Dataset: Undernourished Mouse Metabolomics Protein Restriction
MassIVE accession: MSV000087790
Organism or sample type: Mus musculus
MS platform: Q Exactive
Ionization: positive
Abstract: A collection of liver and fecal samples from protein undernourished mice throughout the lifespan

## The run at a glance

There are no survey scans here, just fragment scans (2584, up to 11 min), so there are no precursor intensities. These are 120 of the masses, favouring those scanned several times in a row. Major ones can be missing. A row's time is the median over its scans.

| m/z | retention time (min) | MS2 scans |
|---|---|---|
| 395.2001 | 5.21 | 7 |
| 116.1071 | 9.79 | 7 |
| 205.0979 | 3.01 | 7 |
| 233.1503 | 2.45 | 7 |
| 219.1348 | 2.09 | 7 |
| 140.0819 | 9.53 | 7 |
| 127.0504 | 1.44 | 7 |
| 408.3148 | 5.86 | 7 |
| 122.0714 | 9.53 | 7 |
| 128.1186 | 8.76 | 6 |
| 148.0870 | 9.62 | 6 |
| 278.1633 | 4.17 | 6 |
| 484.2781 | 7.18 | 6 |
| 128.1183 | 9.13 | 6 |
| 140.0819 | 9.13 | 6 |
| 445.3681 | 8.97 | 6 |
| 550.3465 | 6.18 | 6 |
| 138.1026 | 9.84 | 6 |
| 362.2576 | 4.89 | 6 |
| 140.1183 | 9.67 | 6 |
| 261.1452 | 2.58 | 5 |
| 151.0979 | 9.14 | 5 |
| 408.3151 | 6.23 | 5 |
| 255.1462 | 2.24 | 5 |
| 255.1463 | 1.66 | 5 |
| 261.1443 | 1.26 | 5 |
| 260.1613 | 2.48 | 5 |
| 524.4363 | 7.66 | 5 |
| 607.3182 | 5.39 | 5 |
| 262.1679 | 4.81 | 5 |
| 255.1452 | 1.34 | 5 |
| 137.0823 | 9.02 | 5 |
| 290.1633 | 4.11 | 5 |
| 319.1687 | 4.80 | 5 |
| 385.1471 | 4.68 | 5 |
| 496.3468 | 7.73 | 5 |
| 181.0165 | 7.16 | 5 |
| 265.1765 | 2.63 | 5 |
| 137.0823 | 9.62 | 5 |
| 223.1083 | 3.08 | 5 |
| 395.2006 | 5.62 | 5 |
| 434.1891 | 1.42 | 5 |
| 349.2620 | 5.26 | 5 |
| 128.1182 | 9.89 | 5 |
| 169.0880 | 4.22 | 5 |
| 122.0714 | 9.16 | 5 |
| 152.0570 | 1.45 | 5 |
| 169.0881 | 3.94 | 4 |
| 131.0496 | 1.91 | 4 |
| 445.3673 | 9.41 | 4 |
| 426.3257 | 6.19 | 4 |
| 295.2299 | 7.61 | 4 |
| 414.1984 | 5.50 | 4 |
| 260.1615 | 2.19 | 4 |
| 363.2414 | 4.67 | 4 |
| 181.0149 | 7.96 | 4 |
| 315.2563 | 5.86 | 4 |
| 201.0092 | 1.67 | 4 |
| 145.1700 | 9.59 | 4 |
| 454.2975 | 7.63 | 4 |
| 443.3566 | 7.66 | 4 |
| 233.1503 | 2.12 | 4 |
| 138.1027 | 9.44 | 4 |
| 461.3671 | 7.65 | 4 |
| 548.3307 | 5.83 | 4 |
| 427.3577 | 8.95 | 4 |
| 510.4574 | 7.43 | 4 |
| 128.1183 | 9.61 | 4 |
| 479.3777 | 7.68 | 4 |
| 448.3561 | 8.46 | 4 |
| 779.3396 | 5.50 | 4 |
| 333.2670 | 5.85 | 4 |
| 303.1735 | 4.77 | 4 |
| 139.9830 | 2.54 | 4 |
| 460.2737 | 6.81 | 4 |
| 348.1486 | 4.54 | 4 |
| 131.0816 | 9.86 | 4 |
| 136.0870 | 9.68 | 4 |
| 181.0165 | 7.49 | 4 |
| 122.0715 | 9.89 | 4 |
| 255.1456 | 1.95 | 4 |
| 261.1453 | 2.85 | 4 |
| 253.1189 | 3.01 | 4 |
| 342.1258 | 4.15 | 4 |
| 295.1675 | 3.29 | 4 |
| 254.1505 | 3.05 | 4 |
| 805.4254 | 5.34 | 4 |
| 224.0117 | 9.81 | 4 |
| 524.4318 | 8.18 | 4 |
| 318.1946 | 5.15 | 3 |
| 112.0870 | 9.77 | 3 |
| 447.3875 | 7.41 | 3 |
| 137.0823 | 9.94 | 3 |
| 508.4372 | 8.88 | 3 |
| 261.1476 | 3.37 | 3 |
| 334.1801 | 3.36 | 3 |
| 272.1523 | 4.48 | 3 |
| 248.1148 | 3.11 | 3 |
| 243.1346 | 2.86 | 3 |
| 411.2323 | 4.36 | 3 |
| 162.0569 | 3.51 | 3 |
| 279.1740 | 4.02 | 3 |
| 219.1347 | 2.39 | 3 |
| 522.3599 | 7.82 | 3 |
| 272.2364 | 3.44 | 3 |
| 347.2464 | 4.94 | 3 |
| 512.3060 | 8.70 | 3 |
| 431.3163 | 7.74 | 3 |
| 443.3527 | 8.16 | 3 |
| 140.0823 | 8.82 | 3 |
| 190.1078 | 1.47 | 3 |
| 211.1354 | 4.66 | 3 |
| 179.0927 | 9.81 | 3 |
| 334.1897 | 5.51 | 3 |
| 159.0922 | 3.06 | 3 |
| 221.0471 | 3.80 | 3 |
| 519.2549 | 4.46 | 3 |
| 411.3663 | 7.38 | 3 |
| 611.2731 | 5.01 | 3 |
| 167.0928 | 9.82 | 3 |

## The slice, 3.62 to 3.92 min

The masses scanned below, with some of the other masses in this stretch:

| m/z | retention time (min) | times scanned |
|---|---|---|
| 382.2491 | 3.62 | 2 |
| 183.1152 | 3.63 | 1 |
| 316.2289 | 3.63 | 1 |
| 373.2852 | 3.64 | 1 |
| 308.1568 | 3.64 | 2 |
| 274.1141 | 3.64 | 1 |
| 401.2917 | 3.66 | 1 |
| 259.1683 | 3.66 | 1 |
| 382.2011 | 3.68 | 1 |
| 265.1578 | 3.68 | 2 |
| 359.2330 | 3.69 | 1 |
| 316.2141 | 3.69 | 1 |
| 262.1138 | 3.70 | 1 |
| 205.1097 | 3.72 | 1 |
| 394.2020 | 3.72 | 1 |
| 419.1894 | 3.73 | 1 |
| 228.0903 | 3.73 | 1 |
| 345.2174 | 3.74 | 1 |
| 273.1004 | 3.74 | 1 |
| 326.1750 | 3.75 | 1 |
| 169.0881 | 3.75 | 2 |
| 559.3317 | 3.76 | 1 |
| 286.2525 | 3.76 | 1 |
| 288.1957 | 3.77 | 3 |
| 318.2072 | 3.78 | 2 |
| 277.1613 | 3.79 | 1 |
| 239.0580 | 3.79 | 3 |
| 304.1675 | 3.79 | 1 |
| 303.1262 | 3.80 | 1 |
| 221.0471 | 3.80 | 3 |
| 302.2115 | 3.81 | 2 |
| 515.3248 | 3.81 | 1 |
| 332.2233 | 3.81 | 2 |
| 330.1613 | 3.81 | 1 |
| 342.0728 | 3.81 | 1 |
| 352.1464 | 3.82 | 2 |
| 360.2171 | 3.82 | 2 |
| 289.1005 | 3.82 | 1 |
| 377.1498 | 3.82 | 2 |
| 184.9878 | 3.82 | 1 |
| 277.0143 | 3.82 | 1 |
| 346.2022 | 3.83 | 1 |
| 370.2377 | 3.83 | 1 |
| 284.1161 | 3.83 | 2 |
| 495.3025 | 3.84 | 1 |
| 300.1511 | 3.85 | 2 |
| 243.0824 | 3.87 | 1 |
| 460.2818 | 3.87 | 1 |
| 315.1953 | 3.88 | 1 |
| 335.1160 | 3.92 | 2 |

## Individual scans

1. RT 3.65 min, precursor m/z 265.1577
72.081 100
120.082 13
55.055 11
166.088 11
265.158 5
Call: Tentative composition C11H25N2O3S+. Estimated probability 0.57.
Assigned peaks:
m/z 55.055 C4H7+
m/z 72.081 C4H10N+
m/z 120.082 C8H10N+
m/z 166.088 C6H16NO2S+
m/z 265.158 precursor

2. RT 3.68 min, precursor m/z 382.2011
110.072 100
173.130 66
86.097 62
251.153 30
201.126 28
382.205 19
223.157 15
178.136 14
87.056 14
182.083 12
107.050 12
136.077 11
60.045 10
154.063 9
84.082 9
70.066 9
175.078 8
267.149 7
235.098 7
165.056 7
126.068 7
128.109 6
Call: [M+H]+ of C18H27N3O6; a weak lead is Thr-Val-Tyr, CC(C)C(NC(=O)C(N)C(C)O)C(=O)NC(Cc1ccc(O)cc1)C(=O)O or something close to it. This scan alone may not settle the call. Estimated probability 0.51.
Chance of each structure for C18H27N3O6 [M+H]+:
Thr-Val-Tyr, CC(C)C(NC(=O)C(N)C(C)O)C(=O)NC(Cc1ccc(O)cc1)C(=O)O, p=32%
other, p=68%
Assigned peaks:
m/z 60.045 C2H6NO+
m/z 70.066 C4H8N+
m/z 84.082 C5H10N+
m/z 86.097 C5H12N+
m/z 87.056 C3H7N2O+
m/z 107.050 C7H7O+
m/z 110.072 C5H8N3+
m/z 128.109 C7H14NO+
m/z 136.077 C8H10NO+
m/z 165.056 C9H9O3+
m/z 173.130 C8H17N2O2+
m/z 175.078 C11H11O2+
m/z 182.083 C9H12NO3+
m/z 235.098 C13H15O4+
m/z 251.153 C17H19N2+
m/z 267.149 C17H19N2O+

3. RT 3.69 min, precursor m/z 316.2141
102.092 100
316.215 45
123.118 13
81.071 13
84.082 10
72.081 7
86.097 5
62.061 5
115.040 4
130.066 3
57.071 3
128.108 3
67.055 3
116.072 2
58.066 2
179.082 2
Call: Ion C16H30NO5+, likely [M+H]+ of C16H29NO5; structure open. This scan alone may not settle the call. Estimated probability 0.78.
Assigned peaks:
m/z 62.061 C2H8NO+
m/z 72.081 C4H10N+
m/z 81.071 C6H9+
m/z 84.082 C5H10N+
m/z 86.097 C5H12N+
m/z 102.092 C5H12NO+
m/z 115.040 C5H7O3+
m/z 123.118 C9H15+
m/z 316.215 precursor

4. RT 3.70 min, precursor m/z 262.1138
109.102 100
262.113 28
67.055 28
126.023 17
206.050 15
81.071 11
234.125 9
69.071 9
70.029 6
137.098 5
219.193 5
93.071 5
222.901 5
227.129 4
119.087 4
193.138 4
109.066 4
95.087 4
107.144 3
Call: Tentative composition C11H20NO4S+. This scan alone may not settle the call. Estimated probability 0.50.
Assigned peaks:
m/z 67.055 C5H7+
m/z 69.071 C5H9+
m/z 70.029 C3H4NO+
m/z 81.071 C6H9+
m/z 93.071 C7H9+
m/z 109.102 C8H13+
m/z 119.087 C9H11+
m/z 126.023 C2H8NO3S+
m/z 137.098 C9H13O+
m/z 206.050 C7H12NO4S+
m/z 262.113 precursor

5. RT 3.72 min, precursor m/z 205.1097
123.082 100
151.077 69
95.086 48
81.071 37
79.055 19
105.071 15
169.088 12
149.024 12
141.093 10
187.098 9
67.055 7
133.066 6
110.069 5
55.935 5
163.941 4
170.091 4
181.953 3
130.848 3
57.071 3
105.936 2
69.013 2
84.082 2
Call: Tentative composition C9H17O5+. This scan alone may not settle the call. Estimated probability 0.73.
Chance of each structure for C9H16O5 [M+H]+:
4-hydroxynonanedioic acid, O=C(O)CCCCC(O)CCC(=O)O, p=9%
3-hydroxynonanedioic acid, O=C(O)CCCCCC(O)CC(=O)O (in silico), p=5%
2-hydroxynonanedioic acid, O=C(O)CCCCCCC(O)C(=O)O, p=4%
other, p=82%
Assigned peaks:
m/z 67.055 C5H7+
m/z 79.055 C6H7+
m/z 81.071 C6H9+
m/z 95.086 C7H11+
m/z 105.071 C8H9+
m/z 123.082 C8H11O+
m/z 133.066 C9H9O+
m/z 141.093 C8H13O2+
m/z 151.077 C9H11O2+
m/z 169.088 C9H13O3+
m/z 187.098 C9H15O4+

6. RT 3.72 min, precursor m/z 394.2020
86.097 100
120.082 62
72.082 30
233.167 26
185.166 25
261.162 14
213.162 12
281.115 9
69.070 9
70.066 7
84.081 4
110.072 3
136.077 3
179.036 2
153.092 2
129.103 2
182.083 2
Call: [M+H]+ of C19H27N3O6; a weak lead is Val-Glu-Phe, CC(C)C(N)C(=O)NC(CCC(=O)O)C(=O)NC(Cc1ccccc1)C(=O)O or something close to it. This scan alone may not settle the call. Estimated probability 0.56.
Assigned peaks:
m/z 69.070 C5H9+
m/z 70.066 C4H8N+
m/z 72.082 C4H10N+
m/z 86.097 C5H12N+
m/z 120.082 C8H10N+
m/z 185.166 C10H21N2O+
m/z 233.167 C14H21N2O+
m/z 261.162 C15H21N2O2+

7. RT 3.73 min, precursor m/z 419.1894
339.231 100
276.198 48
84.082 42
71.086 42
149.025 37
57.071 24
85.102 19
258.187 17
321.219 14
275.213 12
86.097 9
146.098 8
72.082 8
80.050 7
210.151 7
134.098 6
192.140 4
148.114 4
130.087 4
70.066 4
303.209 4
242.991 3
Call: Precursor loses SO3 to 339.231. Fragments with one fitting formula: 86.097 C5H12N+, 85.102 C6H13+, 84.082 C5H10N+, 80.050 C5H6N+, 72.082 C4H10N+, 71.086 C5H11+, 57.071 C4H9+.

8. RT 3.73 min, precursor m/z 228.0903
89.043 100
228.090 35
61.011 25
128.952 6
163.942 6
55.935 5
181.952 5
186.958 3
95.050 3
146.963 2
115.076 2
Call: Tentative composition C11H18NS2+. This scan alone may not settle the call. Estimated probability 0.69.
Assigned peaks:
m/z 61.011 C2H5S+
m/z 89.043 C4H9S+
m/z 228.090 precursor

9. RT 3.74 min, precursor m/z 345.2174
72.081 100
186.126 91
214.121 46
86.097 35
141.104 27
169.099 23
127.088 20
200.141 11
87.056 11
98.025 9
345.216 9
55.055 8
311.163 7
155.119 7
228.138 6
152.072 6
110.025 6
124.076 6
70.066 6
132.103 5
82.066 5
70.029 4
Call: Ion C20H29N2O3+, likely [M+H]+ of C20H28N2O3; structure open. This scan alone may not settle the call. Estimated probability 0.76.
Assigned peaks:
m/z 55.055 C4H7+
m/z 70.029 C3H4NO+
m/z 70.066 C4H8N+
m/z 72.081 C4H10N+
m/z 82.066 C5H8N+
m/z 86.097 C5H12N+
m/z 87.056 C3H7N2O+
m/z 98.025 C4H4NO2+
m/z 110.025 C5H4NO2+
m/z 124.076 C7H10NO+
m/z 127.088 C6H11N2O+
m/z 132.103 C6H14NO2+
m/z 141.104 C7H13N2O+
m/z 152.072 C8H10NO2+
m/z 155.119 C8H15N2O+
m/z 169.099 C8H13N2O2+
m/z 214.121 C14H16NO+
m/z 228.138 C15H18NO+
m/z 345.216 precursor

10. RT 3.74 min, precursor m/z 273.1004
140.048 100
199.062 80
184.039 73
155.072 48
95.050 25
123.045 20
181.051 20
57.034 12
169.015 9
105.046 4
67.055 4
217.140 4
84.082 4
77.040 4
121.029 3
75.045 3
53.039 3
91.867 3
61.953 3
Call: Tentative composition C12H17O7+. This scan alone may not settle the call. Estimated probability 0.70.
Assigned peaks:
m/z 57.034 C3H5O+
m/z 67.055 C5H7+
m/z 95.050 C6H7O+
m/z 123.045 C7H7O2+
m/z 155.072 C8H11O3+
m/z 169.015 C7H5O5+
m/z 181.051 C9H9O4+
m/z 199.062 C9H11O5+

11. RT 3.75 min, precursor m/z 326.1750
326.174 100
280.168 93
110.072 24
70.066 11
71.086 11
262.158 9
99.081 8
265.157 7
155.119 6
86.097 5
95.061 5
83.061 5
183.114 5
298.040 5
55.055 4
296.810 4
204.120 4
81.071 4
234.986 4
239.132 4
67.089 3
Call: Ranked ion formulas (unconfirmed): C12H28N3O5S+ 0.24. Precursor loses CH2O2 to 280.168. Fragments with one fitting formula: 95.061 C5H7N2+, 86.097 C5H12N+, 83.061 C4H7N2+, 71.086 C5H11+, 70.066 C4H8N+.

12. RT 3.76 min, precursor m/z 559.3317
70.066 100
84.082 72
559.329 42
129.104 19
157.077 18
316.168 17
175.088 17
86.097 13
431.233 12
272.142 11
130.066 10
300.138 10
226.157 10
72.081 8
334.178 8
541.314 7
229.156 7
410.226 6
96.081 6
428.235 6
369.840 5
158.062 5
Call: Tentative composition C28H43N6O6+. Estimated probability 0.69.
Assigned peaks:
m/z 70.066 C4H8N+
m/z 72.081 C4H10N+
m/z 84.082 C5H10N+
m/z 86.097 C5H12N+
m/z 96.081 C6H10N+
m/z 129.104 C6H13N2O+
m/z 130.066 C9H8N+
m/z 157.077 C10H9N2+
m/z 158.062 C10H8NO+
m/z 175.088 C10H11N2O+
m/z 229.156 C11H21N2O3+
m/z 316.168 C17H22N3O3+
m/z 428.235 C27H30N3O2+
m/z 541.314 C28H41N6O5+
m/z 559.329 precursor

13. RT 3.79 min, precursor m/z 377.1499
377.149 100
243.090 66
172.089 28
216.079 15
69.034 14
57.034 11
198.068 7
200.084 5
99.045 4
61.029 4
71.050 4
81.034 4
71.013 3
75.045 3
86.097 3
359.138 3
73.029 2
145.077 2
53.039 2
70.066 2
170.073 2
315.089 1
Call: Tentatively Riboflavin, Cc1cc2nc3c(=O)[nH]c(=O)nc-3n(CC(O)C(O)C(O)CO)c2cc1C (C17H20N4O6, [M+H]+). Estimated probability 0.70. Class: Pteridines and derivatives. This scan alone may not settle the call.
Chance of each structure for C17H20N4O6 [M+H]+:
Riboflavin, Cc1cc2nc3c(=O)[nH]c(=O)nc-3n(CC(O)C(O)C(O)CO)c2cc1C, p=70%
Cc1cc2nc3[nH]c(=O)n(CC(O)C(O)C(O)CO)c(=O)c3nc2cc1C, p=6%
Cc1cc2nc(-c3nnco3)c(=O)n(CC(O)C(O)C(O)CO)c2cc1C, p=5%
other, p=19%
Assigned peaks:
m/z 57.034 C3H5O+
m/z 61.029 C2H5O2+
m/z 69.034 C4H5O+
m/z 71.013 C3H3O2+
m/z 71.050 C4H7O+
m/z 75.045 C3H7O2+
m/z 81.034 C5H5O+
m/z 86.097 C5H12N+
m/z 99.045 C5H7O2+
m/z 243.090 C12H11N4O2+
m/z 377.149 precursor

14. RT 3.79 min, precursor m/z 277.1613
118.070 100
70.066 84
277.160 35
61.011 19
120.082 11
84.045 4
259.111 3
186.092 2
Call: Ion C12H25N2O3S+, likely [M+H]+ of C12H24N2O3S; structure open. Estimated probability 0.84. Class: Carboxylic acids and derivatives. This scan alone may not settle the call.
Assigned peaks:
m/z 61.011 C2H5S+
m/z 70.066 C4H8N+
m/z 118.070 C5H12NS+
m/z 120.082 C8H10N+
m/z 277.160 precursor

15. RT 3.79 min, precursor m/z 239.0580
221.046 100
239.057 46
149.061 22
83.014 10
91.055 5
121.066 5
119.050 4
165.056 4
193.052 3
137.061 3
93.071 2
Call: Ion C11H11O6+, likely [M+H]+ of C11H10O6; structure open. This scan alone may not settle the call. Estimated probability 0.78.
Assigned peaks:
m/z 83.014 C4H3O2+
m/z 91.055 C7H7+
m/z 119.050 C8H7O+
m/z 121.066 C8H9O+
m/z 149.061 C9H9O2+
m/z 221.046 C11H9O5+
m/z 239.057 precursor

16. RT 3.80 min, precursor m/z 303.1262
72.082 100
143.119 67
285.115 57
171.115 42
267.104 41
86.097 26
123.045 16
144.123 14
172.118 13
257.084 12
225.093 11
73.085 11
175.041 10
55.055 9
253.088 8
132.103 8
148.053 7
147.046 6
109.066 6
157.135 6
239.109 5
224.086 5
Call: Ranked ion formulas (unconfirmed): C16H20N2O2P+ 0.08. Precursor loses H2O to 285.115, 2 H2O to 267.104, C2H6O to 257.084. Fragments with one fitting formula: 86.097 C5H12N+, 72.082 C4H10N+, 55.055 C4H7+.

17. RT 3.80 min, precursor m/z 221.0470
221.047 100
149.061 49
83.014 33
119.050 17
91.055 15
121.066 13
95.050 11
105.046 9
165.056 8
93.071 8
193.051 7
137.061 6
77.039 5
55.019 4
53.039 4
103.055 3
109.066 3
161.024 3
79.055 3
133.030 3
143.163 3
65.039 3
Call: Appears at about the same time as scan 15, and together they fit one molecule, C11H10O6, as [M+H]+ there and [M+H-H2O]+ here. The ion is then C11H9O5+.
Chance of each structure for C11H8O5 [M+H]+:
Cc1c(O)ccc2c(C(=O)O)cc(=O)oc12 (in silico), p=12%
other, p=88%
Assigned peaks:
m/z 53.039 C4H5+
m/z 55.019 C3H3O+
m/z 65.039 C5H5+
m/z 77.039 C6H5+
m/z 83.014 C4H3O2+
m/z 91.055 C7H7+
m/z 103.055 C8H7+
m/z 119.050 C8H7O+
m/z 121.066 C8H9O+
m/z 133.030 C8H5O2+
m/z 137.061 C8H9O2+
m/z 149.061 C9H9O2+
m/z 161.024 C9H5O3+
m/z 165.056 C9H9O3+
m/z 193.051 C10H9O4+
m/z 221.047 precursor

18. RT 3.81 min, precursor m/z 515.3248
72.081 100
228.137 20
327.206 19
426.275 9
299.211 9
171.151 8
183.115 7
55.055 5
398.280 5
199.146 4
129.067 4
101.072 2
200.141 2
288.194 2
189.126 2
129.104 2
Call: Ion C23H43N6O7+, likely [M+H]+ of C23H42N6O7; structure open. Estimated probability 0.81. Class: Carboxylic acids and derivatives.
Chance of each structure for C23H42N6O7 [M+H]+:
CC(NC(=O)C(NC(=O)C(C)NC(=O)CNC(=O)C(NC(=O)C(N)C(C)C)C(C)C)C(C)C)C(=O)O (in silico), p=13%
other, p=87%
Assigned peaks:
m/z 55.055 C4H7+
m/z 72.081 C4H10N+
m/z 171.151 C9H19N2O+
m/z 183.115 C9H15N2O2+
m/z 299.211 C14H27N4O3+

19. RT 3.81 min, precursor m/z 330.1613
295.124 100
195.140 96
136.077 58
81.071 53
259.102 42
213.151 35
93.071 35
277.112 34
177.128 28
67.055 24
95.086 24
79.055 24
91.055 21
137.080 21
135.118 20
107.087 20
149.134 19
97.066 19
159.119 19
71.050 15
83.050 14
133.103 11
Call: Ranked ion formulas (unconfirmed): C18H21FN3O2+ 0.10. Precursor loses H2O + NH3 to 295.124. Fragments with one fitting formula: 149.134 C11H17+, 135.118 C10H15+, 107.087 C8H11+, 95.086 C7H11+, 93.071 C7H9+, 81.071 C6H9+, 79.055 C6H7+, 67.055 C5H7+.

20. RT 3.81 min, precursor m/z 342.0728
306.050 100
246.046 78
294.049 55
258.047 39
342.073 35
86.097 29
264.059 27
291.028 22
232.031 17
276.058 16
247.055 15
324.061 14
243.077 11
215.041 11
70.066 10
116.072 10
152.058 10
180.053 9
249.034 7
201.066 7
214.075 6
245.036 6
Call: Precursor loses H2O to 324.061, 2 H2O to 306.050. Fragments with one fitting formula: 116.072 C5H10NO2+, 86.097 C5H12N+, 70.066 C4H8N+.

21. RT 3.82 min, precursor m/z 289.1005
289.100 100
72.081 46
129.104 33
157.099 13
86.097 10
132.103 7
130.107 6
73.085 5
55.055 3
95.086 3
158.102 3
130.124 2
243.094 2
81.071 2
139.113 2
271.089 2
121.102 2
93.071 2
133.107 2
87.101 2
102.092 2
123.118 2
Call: Ranked ion formulas (unconfirmed): C15H17N2O2S+ 0.85. Top candidate: [M+H]+ of C15H16N2O2S. Assuming C15H17N2O2S+: assigned product ions: 271.089 C15H15N2OS+, 243.094 C14H15N2S+, 157.099 C7H13N2O2+, 121.102 C9H13+, 95.086 C7H11+, 93.071 C7H9+, 86.097 C5H12N+, 81.071 C6H9+, 72.081 C4H10N+, 55.055 C4H7+.

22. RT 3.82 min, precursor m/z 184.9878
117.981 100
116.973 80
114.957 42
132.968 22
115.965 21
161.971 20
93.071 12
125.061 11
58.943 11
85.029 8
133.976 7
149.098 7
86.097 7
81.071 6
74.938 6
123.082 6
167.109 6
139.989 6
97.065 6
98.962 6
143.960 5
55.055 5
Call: Reads as inorganic or metal-containing ion. Estimated probability 0.80.

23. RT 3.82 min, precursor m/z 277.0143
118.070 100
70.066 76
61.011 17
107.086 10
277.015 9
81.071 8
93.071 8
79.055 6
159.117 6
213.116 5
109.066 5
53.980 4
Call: Elutes with scan 15, and together they fit one molecule, C11H10O6, as [M+H]+ there and [M+K]+ here. From this scan alone: Fragments with one fitting formula: 93.071 C7H9+, 81.071 C6H9+, 79.055 C6H7+, 70.066 C4H8N+.

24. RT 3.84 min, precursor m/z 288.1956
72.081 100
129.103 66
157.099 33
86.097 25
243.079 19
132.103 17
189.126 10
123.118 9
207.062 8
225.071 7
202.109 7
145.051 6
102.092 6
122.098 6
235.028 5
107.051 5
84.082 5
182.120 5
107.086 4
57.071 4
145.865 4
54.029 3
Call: Tentative composition C13H26N3O4+. This scan alone may not settle the call. Estimated probability 0.58.
Chance of each structure for C13H25N3O4 [M+H]+:
Val-Gly-Ile, CCC(C)C(NC(=O)CNC(=O)C(N)C(C)C)C(=O)O, p=7%
Val-Gly-Leu, CC(C)CC(NC(=O)CNC(=O)C(N)C(C)C)C(=O)O, p=6%
other, p=87%
Assigned peaks:
m/z 57.071 C4H9+
m/z 72.081 C4H10N+
m/z 84.082 C5H10N+
m/z 86.097 C5H12N+
m/z 102.092 C5H12NO+
m/z 107.051 C7H7O+
m/z 107.086 C8H11+
m/z 122.098 C8H12N+
m/z 123.118 C9H15+
m/z 129.103 C6H13N2O+
m/z 132.103 C6H14NO2+
m/z 145.051 C6H9O4+
m/z 157.099 C7H13N2O2+
m/z 182.120 C10H16NO2+
m/z 202.109 C9H16NO4+

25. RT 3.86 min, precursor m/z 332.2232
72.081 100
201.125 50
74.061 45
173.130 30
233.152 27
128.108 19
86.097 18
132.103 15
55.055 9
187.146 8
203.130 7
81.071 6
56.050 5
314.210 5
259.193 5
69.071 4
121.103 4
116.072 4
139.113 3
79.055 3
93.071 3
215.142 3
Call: Fragments with one fitting formula: 86.097 C5H12N+, 81.071 C6H9+, 74.061 C3H8NO+, 72.081 C4H10N+, 55.055 C4H7+.

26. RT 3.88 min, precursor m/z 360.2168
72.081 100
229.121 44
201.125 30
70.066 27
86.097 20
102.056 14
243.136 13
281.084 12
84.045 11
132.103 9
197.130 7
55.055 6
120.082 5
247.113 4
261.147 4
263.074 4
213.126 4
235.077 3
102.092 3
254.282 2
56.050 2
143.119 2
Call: Ion C16H30N3O6+, likely [M+H]+ of C16H29N3O6; structure open. This scan alone may not settle the call. Estimated probability 0.91.
Assigned peaks:
m/z 55.055 C4H7+
m/z 70.066 C4H8N+
m/z 72.081 C4H10N+
m/z 84.045 C4H6NO+
m/z 86.097 C5H12N+
m/z 102.056 C4H8NO2+
m/z 120.082 C8H10N+
m/z 132.103 C6H14NO2+
m/z 197.130 C10H17N2O2+
m/z 243.136 C11H19N2O4+

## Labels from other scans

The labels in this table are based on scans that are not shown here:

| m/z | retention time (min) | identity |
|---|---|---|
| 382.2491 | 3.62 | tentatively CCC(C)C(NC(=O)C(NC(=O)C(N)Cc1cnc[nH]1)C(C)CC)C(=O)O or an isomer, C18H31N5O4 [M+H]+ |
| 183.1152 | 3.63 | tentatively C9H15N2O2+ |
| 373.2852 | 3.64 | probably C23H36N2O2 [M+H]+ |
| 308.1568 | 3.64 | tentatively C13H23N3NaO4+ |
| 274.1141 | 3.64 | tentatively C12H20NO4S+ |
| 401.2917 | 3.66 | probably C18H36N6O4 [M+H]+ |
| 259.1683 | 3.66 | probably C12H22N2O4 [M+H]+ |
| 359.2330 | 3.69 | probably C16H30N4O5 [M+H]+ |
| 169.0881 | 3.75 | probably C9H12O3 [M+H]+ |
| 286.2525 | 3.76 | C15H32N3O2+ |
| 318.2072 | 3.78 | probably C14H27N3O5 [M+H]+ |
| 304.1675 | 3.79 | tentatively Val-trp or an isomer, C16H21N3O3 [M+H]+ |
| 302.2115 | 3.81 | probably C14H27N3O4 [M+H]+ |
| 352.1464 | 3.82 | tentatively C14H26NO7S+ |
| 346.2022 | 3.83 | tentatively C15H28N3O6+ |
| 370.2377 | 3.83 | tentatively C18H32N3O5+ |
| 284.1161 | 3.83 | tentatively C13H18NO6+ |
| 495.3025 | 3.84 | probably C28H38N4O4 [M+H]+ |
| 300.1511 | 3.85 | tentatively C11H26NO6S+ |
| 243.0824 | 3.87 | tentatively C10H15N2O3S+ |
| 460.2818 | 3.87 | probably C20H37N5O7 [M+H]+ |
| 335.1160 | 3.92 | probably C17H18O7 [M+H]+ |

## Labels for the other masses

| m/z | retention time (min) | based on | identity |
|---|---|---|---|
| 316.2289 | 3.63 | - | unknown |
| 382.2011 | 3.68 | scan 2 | tentatively Thr-Val-Tyr or an isomer, C18H27N3O6 [M+H]+ |
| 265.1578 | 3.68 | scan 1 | tentatively C11H25N2O3S+ |
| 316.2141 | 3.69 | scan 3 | probably C16H29NO5 [M+H]+ |
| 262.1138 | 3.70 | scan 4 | tentatively C11H20NO4S+ |
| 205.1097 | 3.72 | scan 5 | tentatively C9H17O5+ |
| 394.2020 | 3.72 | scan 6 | tentatively Val-Glu-Phe or an isomer, C19H27N3O6 [M+H]+ |
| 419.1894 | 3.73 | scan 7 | unknown |
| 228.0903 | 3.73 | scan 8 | tentatively C11H18NS2+ |
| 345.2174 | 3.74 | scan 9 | probably C20H28N2O3 [M+H]+ |
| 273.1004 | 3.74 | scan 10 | tentatively C12H17O7+ |
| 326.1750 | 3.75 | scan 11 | unknown |
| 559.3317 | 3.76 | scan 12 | tentatively C28H43N6O6+ |
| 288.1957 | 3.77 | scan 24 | tentatively C13H26N3O4+ |
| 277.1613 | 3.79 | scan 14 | probably C12H24N2O3S [M+H]+ |
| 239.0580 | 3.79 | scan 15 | probably C11H10O6 [M+H]+ |
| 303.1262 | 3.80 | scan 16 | unknown |
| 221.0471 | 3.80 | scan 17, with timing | probably [M+H-H2O]+ of the molecule that gives 239.0580 (C11H10O6) |
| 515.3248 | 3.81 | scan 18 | probably C23H42N6O7 [M+H]+ |
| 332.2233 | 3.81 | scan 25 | unknown |
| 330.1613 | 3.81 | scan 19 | unknown |
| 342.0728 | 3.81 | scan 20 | unknown |
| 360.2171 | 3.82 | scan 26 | probably C16H29N3O6 [M+H]+ |
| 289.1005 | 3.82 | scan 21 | unknown |
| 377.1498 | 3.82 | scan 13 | tentatively Riboflavin, C17H20N4O6 [M+H]+ |
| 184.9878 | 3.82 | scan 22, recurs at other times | probably an inorganic or metal-containing ion (perhaps background, or a peak's tail) |
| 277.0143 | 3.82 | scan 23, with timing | probably [M+K]+ of the molecule that gives 239.0580 (C11H10O6) |
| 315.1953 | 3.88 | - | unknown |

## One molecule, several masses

- At 3.79 min, 3 masses probably come from one molecule, C11H10O6: 239.0580 [M+H]+, 277.0143 [M+K]+ and 221.0471 [M+H-H2O]+.